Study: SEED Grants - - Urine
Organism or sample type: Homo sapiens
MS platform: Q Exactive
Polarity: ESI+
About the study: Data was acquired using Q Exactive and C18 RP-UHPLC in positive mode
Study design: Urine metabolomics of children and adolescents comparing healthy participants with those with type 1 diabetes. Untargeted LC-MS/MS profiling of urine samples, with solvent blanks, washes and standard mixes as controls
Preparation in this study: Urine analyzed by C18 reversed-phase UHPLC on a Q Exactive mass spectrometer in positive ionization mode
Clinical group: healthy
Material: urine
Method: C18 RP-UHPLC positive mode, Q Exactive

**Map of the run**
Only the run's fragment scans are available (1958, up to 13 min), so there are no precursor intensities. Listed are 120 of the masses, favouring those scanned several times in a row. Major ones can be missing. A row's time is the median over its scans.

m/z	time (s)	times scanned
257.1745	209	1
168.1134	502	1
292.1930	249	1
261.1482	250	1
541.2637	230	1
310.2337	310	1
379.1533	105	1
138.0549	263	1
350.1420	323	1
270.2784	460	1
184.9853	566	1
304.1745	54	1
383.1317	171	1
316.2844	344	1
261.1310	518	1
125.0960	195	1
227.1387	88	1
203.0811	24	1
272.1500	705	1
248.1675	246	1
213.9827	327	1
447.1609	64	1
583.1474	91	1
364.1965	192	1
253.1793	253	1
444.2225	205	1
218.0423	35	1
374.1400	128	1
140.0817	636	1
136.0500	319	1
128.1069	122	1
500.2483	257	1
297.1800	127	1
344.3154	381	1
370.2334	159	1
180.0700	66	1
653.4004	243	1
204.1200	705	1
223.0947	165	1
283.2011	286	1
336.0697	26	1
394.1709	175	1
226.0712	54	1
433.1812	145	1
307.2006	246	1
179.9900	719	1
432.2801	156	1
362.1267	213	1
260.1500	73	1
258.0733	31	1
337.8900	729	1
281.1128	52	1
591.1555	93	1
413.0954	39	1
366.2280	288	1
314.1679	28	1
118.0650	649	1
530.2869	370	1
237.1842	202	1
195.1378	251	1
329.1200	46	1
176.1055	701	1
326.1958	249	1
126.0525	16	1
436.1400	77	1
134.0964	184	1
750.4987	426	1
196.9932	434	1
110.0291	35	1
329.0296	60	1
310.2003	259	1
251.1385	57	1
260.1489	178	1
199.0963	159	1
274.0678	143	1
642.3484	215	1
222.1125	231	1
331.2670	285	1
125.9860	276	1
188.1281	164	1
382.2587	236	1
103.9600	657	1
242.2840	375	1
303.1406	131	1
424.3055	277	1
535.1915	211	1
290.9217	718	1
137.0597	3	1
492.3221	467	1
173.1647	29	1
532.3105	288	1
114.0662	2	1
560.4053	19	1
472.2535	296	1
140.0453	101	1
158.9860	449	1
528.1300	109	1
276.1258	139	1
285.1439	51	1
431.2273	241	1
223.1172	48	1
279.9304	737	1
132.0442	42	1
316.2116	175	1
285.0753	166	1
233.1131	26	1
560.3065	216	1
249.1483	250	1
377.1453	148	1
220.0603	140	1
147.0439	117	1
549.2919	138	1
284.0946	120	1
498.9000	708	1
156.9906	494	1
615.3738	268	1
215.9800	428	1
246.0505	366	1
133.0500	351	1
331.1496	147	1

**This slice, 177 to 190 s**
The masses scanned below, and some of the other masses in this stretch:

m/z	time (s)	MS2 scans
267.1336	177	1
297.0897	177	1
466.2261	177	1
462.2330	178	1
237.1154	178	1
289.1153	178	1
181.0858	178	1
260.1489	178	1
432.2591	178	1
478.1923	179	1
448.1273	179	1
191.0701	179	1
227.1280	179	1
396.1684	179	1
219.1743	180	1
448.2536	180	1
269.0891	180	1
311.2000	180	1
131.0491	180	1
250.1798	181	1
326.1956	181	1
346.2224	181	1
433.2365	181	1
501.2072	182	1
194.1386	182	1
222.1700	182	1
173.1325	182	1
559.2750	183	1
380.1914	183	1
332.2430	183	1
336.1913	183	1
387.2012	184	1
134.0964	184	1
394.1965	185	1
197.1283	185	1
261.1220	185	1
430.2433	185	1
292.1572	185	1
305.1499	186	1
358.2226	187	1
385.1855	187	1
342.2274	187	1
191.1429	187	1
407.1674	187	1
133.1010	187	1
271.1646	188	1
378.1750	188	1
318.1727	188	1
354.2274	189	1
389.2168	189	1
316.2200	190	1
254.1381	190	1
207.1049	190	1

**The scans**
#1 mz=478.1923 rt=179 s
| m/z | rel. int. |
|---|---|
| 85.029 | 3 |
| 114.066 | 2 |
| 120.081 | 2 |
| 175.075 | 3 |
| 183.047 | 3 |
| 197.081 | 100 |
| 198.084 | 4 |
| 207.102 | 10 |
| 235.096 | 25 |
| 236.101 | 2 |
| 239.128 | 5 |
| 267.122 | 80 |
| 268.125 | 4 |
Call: C20H32NO12+; most likely C20H28O12 as [M+NH4]+. No structure assigned.
Peaks: m/z 267.122 C14H19O5+; m/z 239.128 C13H19O4+; m/z 235.096 C13H15O4+; m/z 207.102 C12H15O3+; m/z 197.081 C10H13O4+

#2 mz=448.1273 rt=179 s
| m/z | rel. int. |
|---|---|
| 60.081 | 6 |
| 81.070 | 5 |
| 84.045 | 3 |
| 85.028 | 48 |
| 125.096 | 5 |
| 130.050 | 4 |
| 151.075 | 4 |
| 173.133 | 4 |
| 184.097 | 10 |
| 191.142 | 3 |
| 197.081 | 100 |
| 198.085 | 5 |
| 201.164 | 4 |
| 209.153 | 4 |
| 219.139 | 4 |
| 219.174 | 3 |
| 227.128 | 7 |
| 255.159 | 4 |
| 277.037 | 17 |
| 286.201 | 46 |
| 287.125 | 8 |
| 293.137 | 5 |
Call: Candidate ion formulas, none certain: C18H28NO8P2+ 0.71. Under C18H28NO8P2+: peaks explained: 293.137 C16H21O5+, 286.201 C15H28NO4+, 255.159 C14H23O4+, 227.128 C12H19O4+, 201.164 C15H21+, 197.081 C10H13O4+, 184.097 C9H14NO3+, 125.096 C8H13O+, 85.028 C4H5O2+, 81.070 C6H9+, 60.081 C3H10N+.

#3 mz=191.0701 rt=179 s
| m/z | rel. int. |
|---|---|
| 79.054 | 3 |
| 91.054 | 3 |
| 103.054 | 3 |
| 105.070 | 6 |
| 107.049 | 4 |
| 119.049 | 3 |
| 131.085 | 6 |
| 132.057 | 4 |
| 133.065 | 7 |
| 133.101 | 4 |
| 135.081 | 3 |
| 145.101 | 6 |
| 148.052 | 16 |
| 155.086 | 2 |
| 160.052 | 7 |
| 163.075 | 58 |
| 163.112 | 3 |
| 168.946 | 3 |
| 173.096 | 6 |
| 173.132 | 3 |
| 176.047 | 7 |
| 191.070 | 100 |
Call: The ion is C11H11O3+. Class: Cinnamic acids and derivatives.
Peaks: m/z 191.070 C11H11O3+ (precursor); m/z 176.047 C10H8O3+•; m/z 163.075 C10H11O2+; m/z 160.052 C10H8O2+•; m/z 148.052 C9H8O2+•; m/z 135.081 C9H11O+; m/z 133.065 C9H9O+; m/z 119.049 C8H7O+; m/z 107.049 C7H7O+; m/z 105.070 C8H9+; m/z 103.054 C8H7+; m/z 91.054 C7H7+; m/z 79.054 C6H7+

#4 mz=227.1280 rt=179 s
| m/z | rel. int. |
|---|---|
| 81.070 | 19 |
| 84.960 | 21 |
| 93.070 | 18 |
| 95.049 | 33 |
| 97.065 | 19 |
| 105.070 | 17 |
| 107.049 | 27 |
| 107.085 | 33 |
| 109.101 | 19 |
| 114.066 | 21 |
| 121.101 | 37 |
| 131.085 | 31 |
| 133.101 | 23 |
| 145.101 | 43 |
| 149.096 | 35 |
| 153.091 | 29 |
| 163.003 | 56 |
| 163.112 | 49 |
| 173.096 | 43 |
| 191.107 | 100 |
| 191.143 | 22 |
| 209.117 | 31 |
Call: The ion is C12H19O4+. Possibly formed in the source.
Peaks: m/z 209.117 C12H17O3+; m/z 191.107 C12H15O2+; m/z 173.096 C12H13O+; m/z 163.112 C11H15O+; m/z 153.091 C9H13O2+; m/z 149.096 C10H13O+; m/z 145.101 C11H13+; m/z 133.101 C10H13+; m/z 131.085 C10H11+; m/z 121.101 C9H13+; m/z 109.101 C8H13+; m/z 107.085 C8H11+; m/z 107.049 C7H7O+; m/z 105.070 C8H9+; m/z 97.065 C6H9O+; m/z 95.049 C6H7O+; m/z 93.070 C7H9+; m/z 81.070 C6H9+

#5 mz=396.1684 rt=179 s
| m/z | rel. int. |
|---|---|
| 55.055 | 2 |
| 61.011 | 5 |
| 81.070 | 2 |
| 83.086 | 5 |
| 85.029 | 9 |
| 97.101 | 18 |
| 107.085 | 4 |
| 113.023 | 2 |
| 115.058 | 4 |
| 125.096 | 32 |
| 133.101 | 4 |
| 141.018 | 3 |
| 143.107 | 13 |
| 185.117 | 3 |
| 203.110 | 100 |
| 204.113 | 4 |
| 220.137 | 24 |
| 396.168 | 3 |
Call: Ion formula probably C16H30NO8S+.
Peaks: m/z 396.168 C16H30NO8S+ (precursor); m/z 220.137 C10H22NO2S+; m/z 203.110 C10H19O2S+; m/z 143.107 C8H15O2+; m/z 125.096 C8H13O+; m/z 115.058 C6H11S+; m/z 97.101 C7H13+; m/z 85.029 C4H5O2+; m/z 83.086 C6H11+; m/z 61.011 C2H5S+

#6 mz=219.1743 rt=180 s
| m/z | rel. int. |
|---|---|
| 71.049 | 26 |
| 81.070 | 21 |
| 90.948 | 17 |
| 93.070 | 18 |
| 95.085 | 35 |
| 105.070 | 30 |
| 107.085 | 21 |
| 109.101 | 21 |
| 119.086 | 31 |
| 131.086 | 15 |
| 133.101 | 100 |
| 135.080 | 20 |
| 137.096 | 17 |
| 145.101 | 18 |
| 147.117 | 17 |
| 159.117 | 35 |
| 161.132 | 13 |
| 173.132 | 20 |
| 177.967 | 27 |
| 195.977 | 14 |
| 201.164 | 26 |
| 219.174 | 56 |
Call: The ion is C15H23O+.
Peaks: m/z 219.174 C15H23O+ (precursor); m/z 201.164 C15H21+; m/z 173.132 C13H17+; m/z 161.132 C12H17+; m/z 159.117 C12H15+; m/z 147.117 C11H15+; m/z 145.101 C11H13+; m/z 137.096 C9H13O+; m/z 135.080 C9H11O+; m/z 133.101 C10H13+; m/z 131.086 C10H11+; m/z 119.086 C9H11+; m/z 109.101 C8H13+; m/z 107.085 C8H11+; m/z 105.070 C8H9+; m/z 95.085 C7H11+; m/z 93.070 C7H9+; m/z 81.070 C6H9+; m/z 71.049 C4H7O+

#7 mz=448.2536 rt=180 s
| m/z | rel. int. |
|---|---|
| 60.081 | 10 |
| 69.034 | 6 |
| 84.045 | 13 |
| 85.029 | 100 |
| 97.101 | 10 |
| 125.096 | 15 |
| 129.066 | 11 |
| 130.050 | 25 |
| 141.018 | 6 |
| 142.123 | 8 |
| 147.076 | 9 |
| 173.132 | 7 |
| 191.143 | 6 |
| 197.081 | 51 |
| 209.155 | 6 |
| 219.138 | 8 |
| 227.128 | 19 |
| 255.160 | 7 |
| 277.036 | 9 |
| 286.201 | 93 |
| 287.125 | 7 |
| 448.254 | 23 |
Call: The ion is C21H38NO9+.
Peaks: m/z 448.254 C21H38NO9+ (precursor); m/z 286.201 C15H28NO4+; m/z 255.160 C14H23O4+; m/z 227.128 C12H19O4+; m/z 219.138 C14H19O2+; m/z 197.081 C10H13O4+; m/z 191.143 C13H19O+; m/z 173.132 C13H17+; m/z 142.123 C8H16NO+; m/z 141.018 C6H5O4+; m/z 130.050 C5H8NO3+; m/z 125.096 C8H13O+; m/z 97.101 C7H13+; m/z 85.029 C4H5O2+; m/z 84.045 C4H6NO+; m/z 69.034 C4H5O+; m/z 60.081 C3H10N+

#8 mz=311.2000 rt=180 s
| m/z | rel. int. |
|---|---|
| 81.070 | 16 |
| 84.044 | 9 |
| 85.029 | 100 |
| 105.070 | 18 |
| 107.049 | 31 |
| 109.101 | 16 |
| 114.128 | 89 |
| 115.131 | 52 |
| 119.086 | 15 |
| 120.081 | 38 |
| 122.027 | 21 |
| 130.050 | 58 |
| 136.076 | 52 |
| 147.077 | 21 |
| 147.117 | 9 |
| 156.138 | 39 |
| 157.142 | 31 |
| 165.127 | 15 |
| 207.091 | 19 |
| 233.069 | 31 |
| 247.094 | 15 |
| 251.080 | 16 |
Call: Fragments with one fitting formula: 165.127 C11H17O+, 147.117 C11H15+, 120.081 C8H10N+, 119.086 C9H11+, 114.128 C7H16N+, 109.101 C8H13+, 107.049 C7H7O+, 105.070 C8H9+, 85.029 C4H5O2+, 84.044 C4H6NO+, 81.070 C6H9+.

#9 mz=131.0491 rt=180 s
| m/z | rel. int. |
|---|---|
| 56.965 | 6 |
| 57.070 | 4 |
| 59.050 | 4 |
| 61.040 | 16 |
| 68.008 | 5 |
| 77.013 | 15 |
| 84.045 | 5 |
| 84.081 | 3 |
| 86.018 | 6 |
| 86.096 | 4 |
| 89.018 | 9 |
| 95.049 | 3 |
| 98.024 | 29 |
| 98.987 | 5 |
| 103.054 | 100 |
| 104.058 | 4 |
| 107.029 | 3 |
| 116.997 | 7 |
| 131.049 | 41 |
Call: The ion is C9H7O+.
Chance of each structure: 0.05 Indenone, O=C1C=Cc2ccccc21 as [M+H]+; 0.05 Cinnamic acid, O=C(O)C=Cc1ccccc1 as [M+H-H2O]+; 0.90 something else
Peaks: m/z 131.049 C9H7O+ (precursor); m/z 103.054 C8H7+

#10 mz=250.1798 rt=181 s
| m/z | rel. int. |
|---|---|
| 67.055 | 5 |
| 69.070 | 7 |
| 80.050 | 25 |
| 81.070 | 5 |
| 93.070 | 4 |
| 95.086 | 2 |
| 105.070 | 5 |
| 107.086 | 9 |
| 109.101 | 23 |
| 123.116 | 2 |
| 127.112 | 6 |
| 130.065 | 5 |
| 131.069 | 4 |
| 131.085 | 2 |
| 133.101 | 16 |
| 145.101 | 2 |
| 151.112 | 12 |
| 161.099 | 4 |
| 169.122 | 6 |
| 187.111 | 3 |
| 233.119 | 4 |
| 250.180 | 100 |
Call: C15H24NO2+; most likely C15H24NO2 as [M]+. No structure assigned.
Chance of each structure for C15H24NO2 [M]+: 0.49 10-pyridin-1-ium-1-yldecanoic acid, O=C(O)CCCCCCCCC[n+]1ccccc1; 0.51 something else
Peaks: m/z 250.180 C15H24NO2+ (precursor); m/z 187.111 C13H15O+; m/z 169.122 C10H17O2+; m/z 151.112 C10H15O+; m/z 145.101 C11H13+; m/z 133.101 C10H13+; m/z 131.085 C10H11+; m/z 130.065 C9H8N+; m/z 127.112 C8H15O+; m/z 123.116 C9H15+; m/z 109.101 C8H13+; m/z 107.086 C8H11+; m/z 105.070 C8H9+; m/z 95.086 C7H11+; m/z 93.070 C7H9+; m/z 81.070 C6H9+; m/z 80.050 C5H6N+; m/z 69.070 C5H9+; m/z 67.055 C5H7+

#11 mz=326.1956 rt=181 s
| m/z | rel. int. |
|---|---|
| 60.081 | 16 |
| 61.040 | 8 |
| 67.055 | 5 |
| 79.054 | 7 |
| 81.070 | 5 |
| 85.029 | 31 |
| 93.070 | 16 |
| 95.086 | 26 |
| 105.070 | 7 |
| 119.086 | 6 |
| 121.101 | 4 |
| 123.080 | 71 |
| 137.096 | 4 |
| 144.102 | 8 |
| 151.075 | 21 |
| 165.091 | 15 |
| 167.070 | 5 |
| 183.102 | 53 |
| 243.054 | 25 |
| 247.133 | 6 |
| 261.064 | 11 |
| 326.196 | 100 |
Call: Lipid: CAR 10:3;O (C17H27NO5, [M+H]+).
Peaks: m/z 326.196 C17H28NO5+ (precursor); m/z 247.133 C15H19O3+; m/z 183.102 C10H15O3+; m/z 167.070 C9H11O3+; m/z 165.091 C10H13O2+; m/z 151.075 C9H11O2+; m/z 144.102 C7H14NO2+; m/z 137.096 C9H13O+; m/z 123.080 C8H11O+; m/z 121.101 C9H13+; m/z 119.086 C9H11+; m/z 105.070 C8H9+; m/z 95.086 C7H11+; m/z 93.070 C7H9+; m/z 85.029 C4H5O2+; m/z 81.070 C6H9+; m/z 79.054 C6H7+; m/z 67.055 C5H7+; m/z 60.081 C3H10N+

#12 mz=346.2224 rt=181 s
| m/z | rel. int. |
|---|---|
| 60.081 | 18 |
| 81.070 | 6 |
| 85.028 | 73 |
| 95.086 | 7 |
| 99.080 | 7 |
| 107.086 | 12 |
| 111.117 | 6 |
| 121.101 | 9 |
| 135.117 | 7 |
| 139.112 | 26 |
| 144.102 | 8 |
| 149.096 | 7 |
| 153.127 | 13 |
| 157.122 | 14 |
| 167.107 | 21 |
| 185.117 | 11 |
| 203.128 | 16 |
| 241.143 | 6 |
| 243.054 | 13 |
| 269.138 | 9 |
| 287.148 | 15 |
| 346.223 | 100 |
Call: [M+H]+ of CAR 10:1;O2, C17H31NO6 (rule-based lipid annotation).
Peaks: m/z 346.223 C17H32NO6+ (precursor); m/z 287.148 C14H23O6+; m/z 269.138 C14H21O5+; m/z 241.143 C13H21O4+; m/z 203.128 C10H19O4+; m/z 185.117 C10H17O3+; m/z 167.107 C10H15O2+; m/z 157.122 C9H17O2+; m/z 153.127 C10H17O+; m/z 149.096 C10H13O+; m/z 144.102 C7H14NO2+; m/z 139.112 C9H15O+; m/z 135.117 C10H15+; m/z 121.101 C9H13+; m/z 111.117 C8H15+; m/z 107.086 C8H11+; m/z 99.080 C6H11O+; m/z 95.086 C7H11+; m/z 85.028 C4H5O2+; m/z 81.070 C6H9+; m/z 60.081 C3H10N+

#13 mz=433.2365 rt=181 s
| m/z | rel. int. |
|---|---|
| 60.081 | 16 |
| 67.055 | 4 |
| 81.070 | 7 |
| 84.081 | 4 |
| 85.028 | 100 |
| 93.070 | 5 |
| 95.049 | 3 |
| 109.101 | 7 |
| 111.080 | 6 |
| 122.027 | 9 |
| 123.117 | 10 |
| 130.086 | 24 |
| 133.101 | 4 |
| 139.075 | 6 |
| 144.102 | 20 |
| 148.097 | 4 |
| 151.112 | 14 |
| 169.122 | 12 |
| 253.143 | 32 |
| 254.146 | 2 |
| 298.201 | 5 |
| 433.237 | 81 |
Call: C20H37N2O6S+; most likely C20H36N2O6S as [M+H]+. No structure assigned.
Chance of each structure for C20H36N2O6S [M+H]+: 0.14 CCCCCC=CC(CC(=O)OC(CC(=O)[O-])C[N+](C)(C)C)SCC(N)C(=O)O (in silico); 0.03 CCCCCC=CC(CC(=O)OC(CCC(=O)[O-])[N+](C)(C)C)SCC(N)C(=O)O (in silico); 0.83 something else
Peaks: m/z 433.237 C20H37N2O6S+ (precursor); m/z 298.201 C16H28NO4+; m/z 253.143 C14H21O4+; m/z 169.122 C10H17O2+; m/z 151.112 C10H15O+; m/z 144.102 C7H14NO2+; m/z 139.075 C8H11O2+; m/z 133.101 C10H13+; m/z 130.086 C6H12NO2+; m/z 123.117 C9H15+; m/z 122.027 C3H8NO2S+; m/z 111.080 C7H11O+; m/z 109.101 C8H13+; m/z 93.070 C7H9+; m/z 85.028 C4H5O2+; m/z 84.081 C5H10N+; m/z 81.070 C6H9+; m/z 67.055 C5H7+; m/z 60.081 C3H10N+

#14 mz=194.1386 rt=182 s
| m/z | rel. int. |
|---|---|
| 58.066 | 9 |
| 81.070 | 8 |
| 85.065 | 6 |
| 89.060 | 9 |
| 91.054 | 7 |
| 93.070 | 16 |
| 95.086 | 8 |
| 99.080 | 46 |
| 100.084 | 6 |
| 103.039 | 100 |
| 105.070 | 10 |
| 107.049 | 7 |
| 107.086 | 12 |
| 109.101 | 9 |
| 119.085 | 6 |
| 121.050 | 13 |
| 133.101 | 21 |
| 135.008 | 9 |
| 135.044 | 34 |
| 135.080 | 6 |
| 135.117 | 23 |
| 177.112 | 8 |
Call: The ion is C8H20NO4+. This ion alone may not settle the call.
Peaks: m/z 177.112 C8H17O4+; m/z 121.050 C4H9O4+; m/z 105.070 C8H9+; m/z 103.039 C4H7O3+; m/z 99.080 C6H11O+; m/z 95.086 C7H11+; m/z 93.070 C7H9+; m/z 91.054 C7H7+; m/z 89.060 C4H9O2+; m/z 85.065 C5H9O+; m/z 81.070 C6H9+

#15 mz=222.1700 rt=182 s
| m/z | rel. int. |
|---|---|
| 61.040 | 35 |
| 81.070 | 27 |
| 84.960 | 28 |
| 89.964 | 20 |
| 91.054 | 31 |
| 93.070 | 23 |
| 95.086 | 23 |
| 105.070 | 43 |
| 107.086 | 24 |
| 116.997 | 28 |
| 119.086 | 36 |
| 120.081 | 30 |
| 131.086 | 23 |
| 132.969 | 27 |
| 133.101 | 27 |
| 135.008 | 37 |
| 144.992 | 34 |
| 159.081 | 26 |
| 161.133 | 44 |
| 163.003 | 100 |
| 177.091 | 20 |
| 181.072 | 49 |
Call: Ion formula probably C10H24NO4+. This ion alone may not settle the call. Much of the strong signal is not assigned to this ion.

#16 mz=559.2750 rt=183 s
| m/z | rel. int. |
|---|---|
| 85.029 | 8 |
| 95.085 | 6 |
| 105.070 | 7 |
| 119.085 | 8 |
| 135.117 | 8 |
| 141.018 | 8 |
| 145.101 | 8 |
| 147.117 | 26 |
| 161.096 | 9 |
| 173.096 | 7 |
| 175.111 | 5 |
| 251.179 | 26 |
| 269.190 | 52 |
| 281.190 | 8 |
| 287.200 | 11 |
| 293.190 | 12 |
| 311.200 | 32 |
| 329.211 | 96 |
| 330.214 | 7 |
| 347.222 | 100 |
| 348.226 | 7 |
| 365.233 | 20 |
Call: C27H43O12+; most likely C27H42O12 as [M+H]+. No structure assigned. Class: Steroids and steroid derivatives.
Peaks: m/z 365.233 C21H33O5+; m/z 347.222 C21H31O4+; m/z 329.211 C21H29O3+; m/z 293.190 C21H25O+; m/z 287.200 C19H27O2+; m/z 281.190 C20H25O+; m/z 269.190 C19H25O+; m/z 251.179 C19H23+; m/z 175.111 C12H15O+; m/z 173.096 C12H13O+; m/z 161.096 C11H13O+; m/z 147.117 C11H15+; m/z 145.101 C11H13+; m/z 141.018 C6H5O4+; m/z 135.117 C10H15+; m/z 119.085 C9H11+; m/z 105.070 C8H9+; m/z 95.085 C7H11+; m/z 85.029 C4H5O2+

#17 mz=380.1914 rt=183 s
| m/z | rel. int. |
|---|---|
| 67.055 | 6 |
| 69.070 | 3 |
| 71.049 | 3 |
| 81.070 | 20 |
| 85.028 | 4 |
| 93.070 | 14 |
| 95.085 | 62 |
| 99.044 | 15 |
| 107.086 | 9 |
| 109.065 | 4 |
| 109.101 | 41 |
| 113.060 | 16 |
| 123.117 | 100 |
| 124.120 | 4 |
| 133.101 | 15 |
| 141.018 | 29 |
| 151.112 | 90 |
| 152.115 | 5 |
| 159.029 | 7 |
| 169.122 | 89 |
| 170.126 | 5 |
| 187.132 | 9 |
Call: C16H30NO9+; most likely C16H26O9 as [M+NH4]+. No structure assigned.
Peaks: m/z 187.132 C10H19O3+; m/z 169.122 C10H17O2+; m/z 159.029 C6H7O5+; m/z 151.112 C10H15O+; m/z 141.018 C6H5O4+; m/z 133.101 C10H13+; m/z 123.117 C9H15+; m/z 113.060 C6H9O2+; m/z 109.101 C8H13+; m/z 109.065 C7H9O+; m/z 107.086 C8H11+; m/z 99.044 C5H7O2+; m/z 95.085 C7H11+; m/z 93.070 C7H9+; m/z 81.070 C6H9+; m/z 67.055 C5H7+

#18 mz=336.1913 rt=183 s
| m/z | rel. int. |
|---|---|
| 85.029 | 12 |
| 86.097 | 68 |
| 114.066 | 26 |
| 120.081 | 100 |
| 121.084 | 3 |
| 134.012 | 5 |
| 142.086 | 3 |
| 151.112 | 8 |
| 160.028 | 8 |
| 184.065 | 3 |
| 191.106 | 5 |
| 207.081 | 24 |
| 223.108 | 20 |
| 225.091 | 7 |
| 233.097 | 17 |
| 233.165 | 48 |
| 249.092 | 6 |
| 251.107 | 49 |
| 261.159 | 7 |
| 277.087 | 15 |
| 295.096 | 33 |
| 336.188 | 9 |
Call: [M+H]+ of C17H25N3O4; a weak lead is Leu-Phe-Gly, CC(C)CC(N)C(=O)NC(Cc1ccccc1)C(=O)NCC(=O)O or something close to it. Class: Polypeptides.
Chance of each structure for C17H25N3O4 [M+H]+: 0.19 Leu-Phe-Gly, CC(C)CC(N)C(=O)NC(Cc1ccccc1)C(=O)NCC(=O)O; 0.81 something else
Peaks: m/z 336.188 C17H26N3O4+ (precursor); m/z 261.159 C15H21N2O2+; m/z 233.165 C14H21N2O+; m/z 225.091 C15H13O2+; m/z 223.108 C11H15N2O3+; m/z 207.081 C15H11O+; m/z 191.106 C12H15O2+; m/z 151.112 C10H15O+; m/z 120.081 C8H10N+; m/z 114.066 C4H8N3O+; m/z 86.097 C5H12N+; m/z 85.029 C4H5O2+

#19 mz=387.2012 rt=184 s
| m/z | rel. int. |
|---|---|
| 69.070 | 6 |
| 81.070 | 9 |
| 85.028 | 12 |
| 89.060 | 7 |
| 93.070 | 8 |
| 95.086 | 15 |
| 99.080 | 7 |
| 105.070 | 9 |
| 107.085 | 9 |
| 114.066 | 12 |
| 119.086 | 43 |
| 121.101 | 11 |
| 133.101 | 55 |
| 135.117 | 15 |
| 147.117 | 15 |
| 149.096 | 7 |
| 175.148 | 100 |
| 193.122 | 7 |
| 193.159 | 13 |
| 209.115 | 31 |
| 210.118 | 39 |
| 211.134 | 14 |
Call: C19H31O8+; most likely C19H30O8 as [M+H]+. No structure assigned.
Peaks: m/z 193.159 C13H21O+; m/z 193.122 C12H17O2+; m/z 175.148 C13H19+; m/z 149.096 C10H13O+; m/z 147.117 C11H15+; m/z 135.117 C10H15+; m/z 133.101 C10H13+; m/z 121.101 C9H13+; m/z 119.086 C9H11+; m/z 107.085 C8H11+; m/z 105.070 C8H9+; m/z 99.080 C6H11O+; m/z 95.086 C7H11+; m/z 93.070 C7H9+; m/z 89.060 C4H9O2+; m/z 85.028 C4H5O2+; m/z 81.070 C6H9+; m/z 69.070 C5H9+

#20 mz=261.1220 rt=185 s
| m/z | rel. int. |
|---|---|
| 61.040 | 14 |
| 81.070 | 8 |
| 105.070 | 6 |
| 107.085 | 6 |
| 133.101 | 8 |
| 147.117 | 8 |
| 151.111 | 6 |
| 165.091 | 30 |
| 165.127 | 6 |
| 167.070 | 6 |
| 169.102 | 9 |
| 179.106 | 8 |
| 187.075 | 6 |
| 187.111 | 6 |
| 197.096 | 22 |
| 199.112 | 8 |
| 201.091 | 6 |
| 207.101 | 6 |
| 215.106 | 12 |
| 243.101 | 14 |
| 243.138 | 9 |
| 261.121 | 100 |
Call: Ion formula probably C12H16F3N2O+. The call may need more than this one scan.

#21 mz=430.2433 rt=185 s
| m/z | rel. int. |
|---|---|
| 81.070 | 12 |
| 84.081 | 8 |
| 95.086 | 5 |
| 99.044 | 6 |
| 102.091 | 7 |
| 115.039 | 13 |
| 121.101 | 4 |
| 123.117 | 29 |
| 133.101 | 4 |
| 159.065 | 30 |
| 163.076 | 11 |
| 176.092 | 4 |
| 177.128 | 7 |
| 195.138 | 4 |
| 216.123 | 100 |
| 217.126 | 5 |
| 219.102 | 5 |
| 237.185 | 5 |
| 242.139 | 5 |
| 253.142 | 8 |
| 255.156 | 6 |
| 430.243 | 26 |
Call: Likely COC(=O)CCC(=O)OCCN1C(C)(C)CC(OC(=O)CCC(=O)OC)CC1(C)C (C21H35NO8, [M+H]+).
Chance of each structure for C21H35NO8 [M+H]+: 0.75 COC(=O)CCC(=O)OCCN1C(C)(C)CC(OC(=O)CCC(=O)OC)CC1(C)C; 0.25 something else
Peaks: m/z 430.243 C21H36NO8+ (precursor); m/z 242.139 C12H20NO4+; m/z 237.185 C15H25O2+; m/z 219.102 C13H15O3+; m/z 216.123 C10H18NO4+; m/z 195.138 C12H19O2+; m/z 177.128 C12H17O+; m/z 176.092 C7H14NO4+; m/z 163.076 C10H11O2+; m/z 159.065 C7H11O4+ (*CCOC(=O)CCC(=O)OC); m/z 133.101 C10H13+; m/z 123.117 C9H15+; m/z 121.101 C9H13+; m/z 115.039 C5H7O3+ (*C(=O)CCC(=O)OC); m/z 102.091 C5H12NO+; m/z 99.044 C5H7O2+; m/z 95.086 C7H11+; m/z 84.081 C5H10N+ tetrahydropyridinium (piperidine type); m/z 81.070 C6H9+

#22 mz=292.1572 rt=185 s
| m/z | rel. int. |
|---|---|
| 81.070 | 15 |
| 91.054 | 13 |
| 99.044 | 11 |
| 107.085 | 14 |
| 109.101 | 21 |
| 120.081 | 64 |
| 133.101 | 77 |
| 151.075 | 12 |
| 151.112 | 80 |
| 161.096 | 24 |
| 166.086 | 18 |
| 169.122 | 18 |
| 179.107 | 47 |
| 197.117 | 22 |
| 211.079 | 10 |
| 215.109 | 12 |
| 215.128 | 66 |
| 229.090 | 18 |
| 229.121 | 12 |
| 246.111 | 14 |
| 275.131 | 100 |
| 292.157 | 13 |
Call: Ion formula probably C13H26NO4S+.
Peaks: m/z 292.157 C13H26NO4S+ (precursor); m/z 275.131 C13H23O4S+; m/z 229.090 C11H17O3S+; m/z 215.128 C11H19O4+; m/z 211.079 C11H15O2S+; m/z 197.117 C11H17O3+; m/z 179.107 C11H15O2+; m/z 169.122 C10H17O2+; m/z 161.096 C11H13O+; m/z 151.112 C10H15O+; m/z 151.075 C9H11O2+; m/z 133.101 C10H13+; m/z 109.101 C8H13+; m/z 107.085 C8H11+; m/z 99.044 C5H7O2+; m/z 91.054 C7H7+; m/z 81.070 C6H9+

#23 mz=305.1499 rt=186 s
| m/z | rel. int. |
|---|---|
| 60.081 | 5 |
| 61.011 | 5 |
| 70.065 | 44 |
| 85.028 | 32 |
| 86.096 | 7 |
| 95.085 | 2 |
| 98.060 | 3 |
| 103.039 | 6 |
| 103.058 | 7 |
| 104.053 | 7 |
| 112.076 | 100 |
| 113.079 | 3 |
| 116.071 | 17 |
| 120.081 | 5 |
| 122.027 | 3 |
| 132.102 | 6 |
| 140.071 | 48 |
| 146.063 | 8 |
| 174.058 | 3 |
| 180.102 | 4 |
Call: C16H21N2O4+; most likely C16H20N2O4 as [M+H]+. No structure assigned. Class: Carboxylic acids and derivatives. A better scan would help confirm this.
Chance of each structure for C16H20N2O4 [M+H]+: 0.15 CC(=O)N1CCCC1C(=O)NC(Cc1ccccc1)C(=O)O; 0.04 CC(=O)NC(Cc1ccccc1)C(=O)N1CCCC1C(=O)O; 0.81 something else
Peaks: m/z 140.071 C7H10NO2+; m/z 132.102 C6H14NO2+; m/z 120.081 C8H10N+; m/z 116.071 C5H10NO2+; m/z 112.076 C6H10NO+; m/z 103.039 C4H7O3+; m/z 86.096 C5H12N+; m/z 85.028 C4H5O2+; m/z 70.065 C4H8N+; m/z 60.081 C3H10N+

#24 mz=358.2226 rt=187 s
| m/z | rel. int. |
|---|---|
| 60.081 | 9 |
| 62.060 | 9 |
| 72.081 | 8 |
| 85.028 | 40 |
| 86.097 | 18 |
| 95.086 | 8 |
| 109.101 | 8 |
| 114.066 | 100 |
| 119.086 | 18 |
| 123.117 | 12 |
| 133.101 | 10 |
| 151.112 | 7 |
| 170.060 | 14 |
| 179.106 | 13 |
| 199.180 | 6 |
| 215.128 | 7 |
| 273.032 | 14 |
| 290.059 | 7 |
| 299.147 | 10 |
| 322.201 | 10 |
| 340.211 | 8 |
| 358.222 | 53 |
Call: Ion formula probably C18H32NO6+.
Peaks: m/z 358.222 C18H32NO6+ (precursor); m/z 340.211 C18H30NO5+; m/z 322.201 C18H28NO4+; m/z 215.128 C11H19O4+; m/z 179.106 C11H15O2+; m/z 170.060 C11H8NO+; m/z 151.112 C10H15O+; m/z 133.101 C10H13+; m/z 123.117 C9H15+; m/z 119.086 C9H11+; m/z 109.101 C8H13+; m/z 95.086 C7H11+; m/z 86.097 C5H12N+; m/z 85.028 C4H5O2+; m/z 72.081 C4H10N+; m/z 62.060 C2H8NO+; m/z 60.081 C3H10N+

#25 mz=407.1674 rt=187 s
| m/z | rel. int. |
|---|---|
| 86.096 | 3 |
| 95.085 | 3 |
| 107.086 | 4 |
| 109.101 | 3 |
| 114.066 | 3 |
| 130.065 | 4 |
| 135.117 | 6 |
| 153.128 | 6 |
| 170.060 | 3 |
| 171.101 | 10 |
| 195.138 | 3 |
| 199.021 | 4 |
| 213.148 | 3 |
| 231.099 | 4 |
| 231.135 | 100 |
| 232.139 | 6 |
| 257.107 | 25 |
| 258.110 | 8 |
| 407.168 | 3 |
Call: C19H28NaO8+; most likely C19H28O8 as [M+Na]+. No structure assigned.
Peaks: m/z 407.168 C19H28NaO8+ (precursor); m/z 231.135 C13H20NaO2+; m/z 231.099 C12H16NaO3+; m/z 171.101 C9H15O3+; m/z 153.128 C10H17O+; m/z 135.117 C10H15+

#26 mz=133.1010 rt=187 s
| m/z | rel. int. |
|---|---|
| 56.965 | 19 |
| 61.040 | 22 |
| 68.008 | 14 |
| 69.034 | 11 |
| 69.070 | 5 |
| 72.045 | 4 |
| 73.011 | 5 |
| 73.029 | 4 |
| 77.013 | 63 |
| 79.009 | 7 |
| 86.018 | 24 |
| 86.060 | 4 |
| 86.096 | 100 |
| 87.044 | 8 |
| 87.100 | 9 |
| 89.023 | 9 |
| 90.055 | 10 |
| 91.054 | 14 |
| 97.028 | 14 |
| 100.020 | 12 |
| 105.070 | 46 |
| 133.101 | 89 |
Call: Mass differences fit C2H4 to 105.070, C3H6 to 91.054. Fragments with one fitting formula: 105.070 C8H9+, 91.054 C7H7+.

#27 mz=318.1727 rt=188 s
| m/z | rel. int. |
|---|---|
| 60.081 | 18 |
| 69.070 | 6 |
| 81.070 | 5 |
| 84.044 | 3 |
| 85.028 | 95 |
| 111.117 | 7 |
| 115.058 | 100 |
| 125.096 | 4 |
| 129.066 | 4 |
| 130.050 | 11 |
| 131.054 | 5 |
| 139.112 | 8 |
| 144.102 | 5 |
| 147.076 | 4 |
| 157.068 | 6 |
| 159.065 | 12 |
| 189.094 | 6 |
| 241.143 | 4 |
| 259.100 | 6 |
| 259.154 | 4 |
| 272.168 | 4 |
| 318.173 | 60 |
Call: Candidate ion formulas, none certain: C15H28NO4S+ 0.88. If right, neutral C15H27NO4S, [M+H]+. Under C15H28NO4S+: assigned product ions: 259.100 C12H19O4S+, 241.143 C13H21O4+, 189.094 C9H17O2S+, 159.065 C7H11O4+, 157.068 C8H13OS+, 144.102 C7H14NO2+, 139.112 C9H15O+, 130.050 C5H8NO3+, 115.058 C6H11S+, 111.117 C8H15+, 85.028 C4H5O2+, 81.070 C6H9+, 69.070 C5H9+, 60.081 C3H10N+.

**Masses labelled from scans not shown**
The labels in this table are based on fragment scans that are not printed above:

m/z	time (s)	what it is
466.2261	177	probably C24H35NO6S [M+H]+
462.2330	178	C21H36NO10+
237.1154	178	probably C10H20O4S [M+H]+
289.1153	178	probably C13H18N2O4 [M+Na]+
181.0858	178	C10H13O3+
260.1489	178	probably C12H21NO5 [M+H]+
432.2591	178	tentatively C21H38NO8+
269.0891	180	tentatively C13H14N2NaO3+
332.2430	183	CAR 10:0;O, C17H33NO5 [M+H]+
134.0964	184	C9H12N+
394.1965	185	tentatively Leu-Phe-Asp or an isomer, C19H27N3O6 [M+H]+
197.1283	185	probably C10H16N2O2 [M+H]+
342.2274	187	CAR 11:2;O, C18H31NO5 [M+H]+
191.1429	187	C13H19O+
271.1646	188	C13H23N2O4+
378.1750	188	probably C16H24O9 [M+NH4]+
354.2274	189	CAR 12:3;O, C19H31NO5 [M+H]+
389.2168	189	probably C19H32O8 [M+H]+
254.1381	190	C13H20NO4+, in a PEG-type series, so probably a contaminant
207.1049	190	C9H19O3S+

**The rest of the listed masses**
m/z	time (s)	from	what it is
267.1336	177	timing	probably [M+H]+ of the molecule that gives 289.1153 (C13H18N2O4)
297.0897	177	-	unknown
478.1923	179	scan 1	probably C20H28O12 [M+NH4]+
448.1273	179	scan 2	unknown
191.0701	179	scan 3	C11H11O3+
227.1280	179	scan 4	C12H19O4+
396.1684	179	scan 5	tentatively C16H30NO8S+
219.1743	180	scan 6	C15H23O+
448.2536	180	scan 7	C21H38NO9+
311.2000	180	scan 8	unknown
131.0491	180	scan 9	C9H7O+
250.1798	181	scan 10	probably C15H24NO2 [M]+
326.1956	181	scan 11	CAR 10:3;O, C17H27NO5 [M+H]+
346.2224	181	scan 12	CAR 10:1;O2, C17H31NO6 [M+H]+
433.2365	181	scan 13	probably C20H36N2O6S [M+H]+
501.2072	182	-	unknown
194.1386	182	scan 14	probably C8H20NO4+
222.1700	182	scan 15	tentatively C10H24NO4+ (the spectrum may be mixed)
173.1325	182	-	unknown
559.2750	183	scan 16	probably C27H42O12 [M+H]+
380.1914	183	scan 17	probably C16H26O9 [M+NH4]+
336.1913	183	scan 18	tentatively Leu-Phe-Gly or an isomer, C17H25N3O4 [M+H]+
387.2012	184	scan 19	probably C19H30O8 [M+H]+
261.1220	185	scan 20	tentatively C12H16F3N2O+
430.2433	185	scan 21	likely COC(=O)CCC(=O)OCCN1C(C)(C)CC(OC(=O)CCC(=O)OC)CC1(C)C, C21H35NO8 [M+H]+, usually a lab contaminant
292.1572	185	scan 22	tentatively C13H26NO4S+
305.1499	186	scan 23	probably C16H20N2O4 [M+H]+
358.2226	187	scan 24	tentatively C18H32NO6+
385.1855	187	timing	probably [M+H]+ of the molecule that gives 407.1674 (C19H28O8)
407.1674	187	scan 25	probably C19H28O8 [M+Na]+
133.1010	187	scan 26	unknown
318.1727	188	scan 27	unknown
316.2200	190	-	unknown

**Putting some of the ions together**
- At 178 s, 2 masses probably come from one molecule, C13H18N2O4: 289.1153 [M+Na]+ and 267.1336 [M+H]+.
- At 187 s, 2 masses probably come from one molecule, C19H28O8: 407.1674 [M+Na]+ and 385.1855 [M+H]+.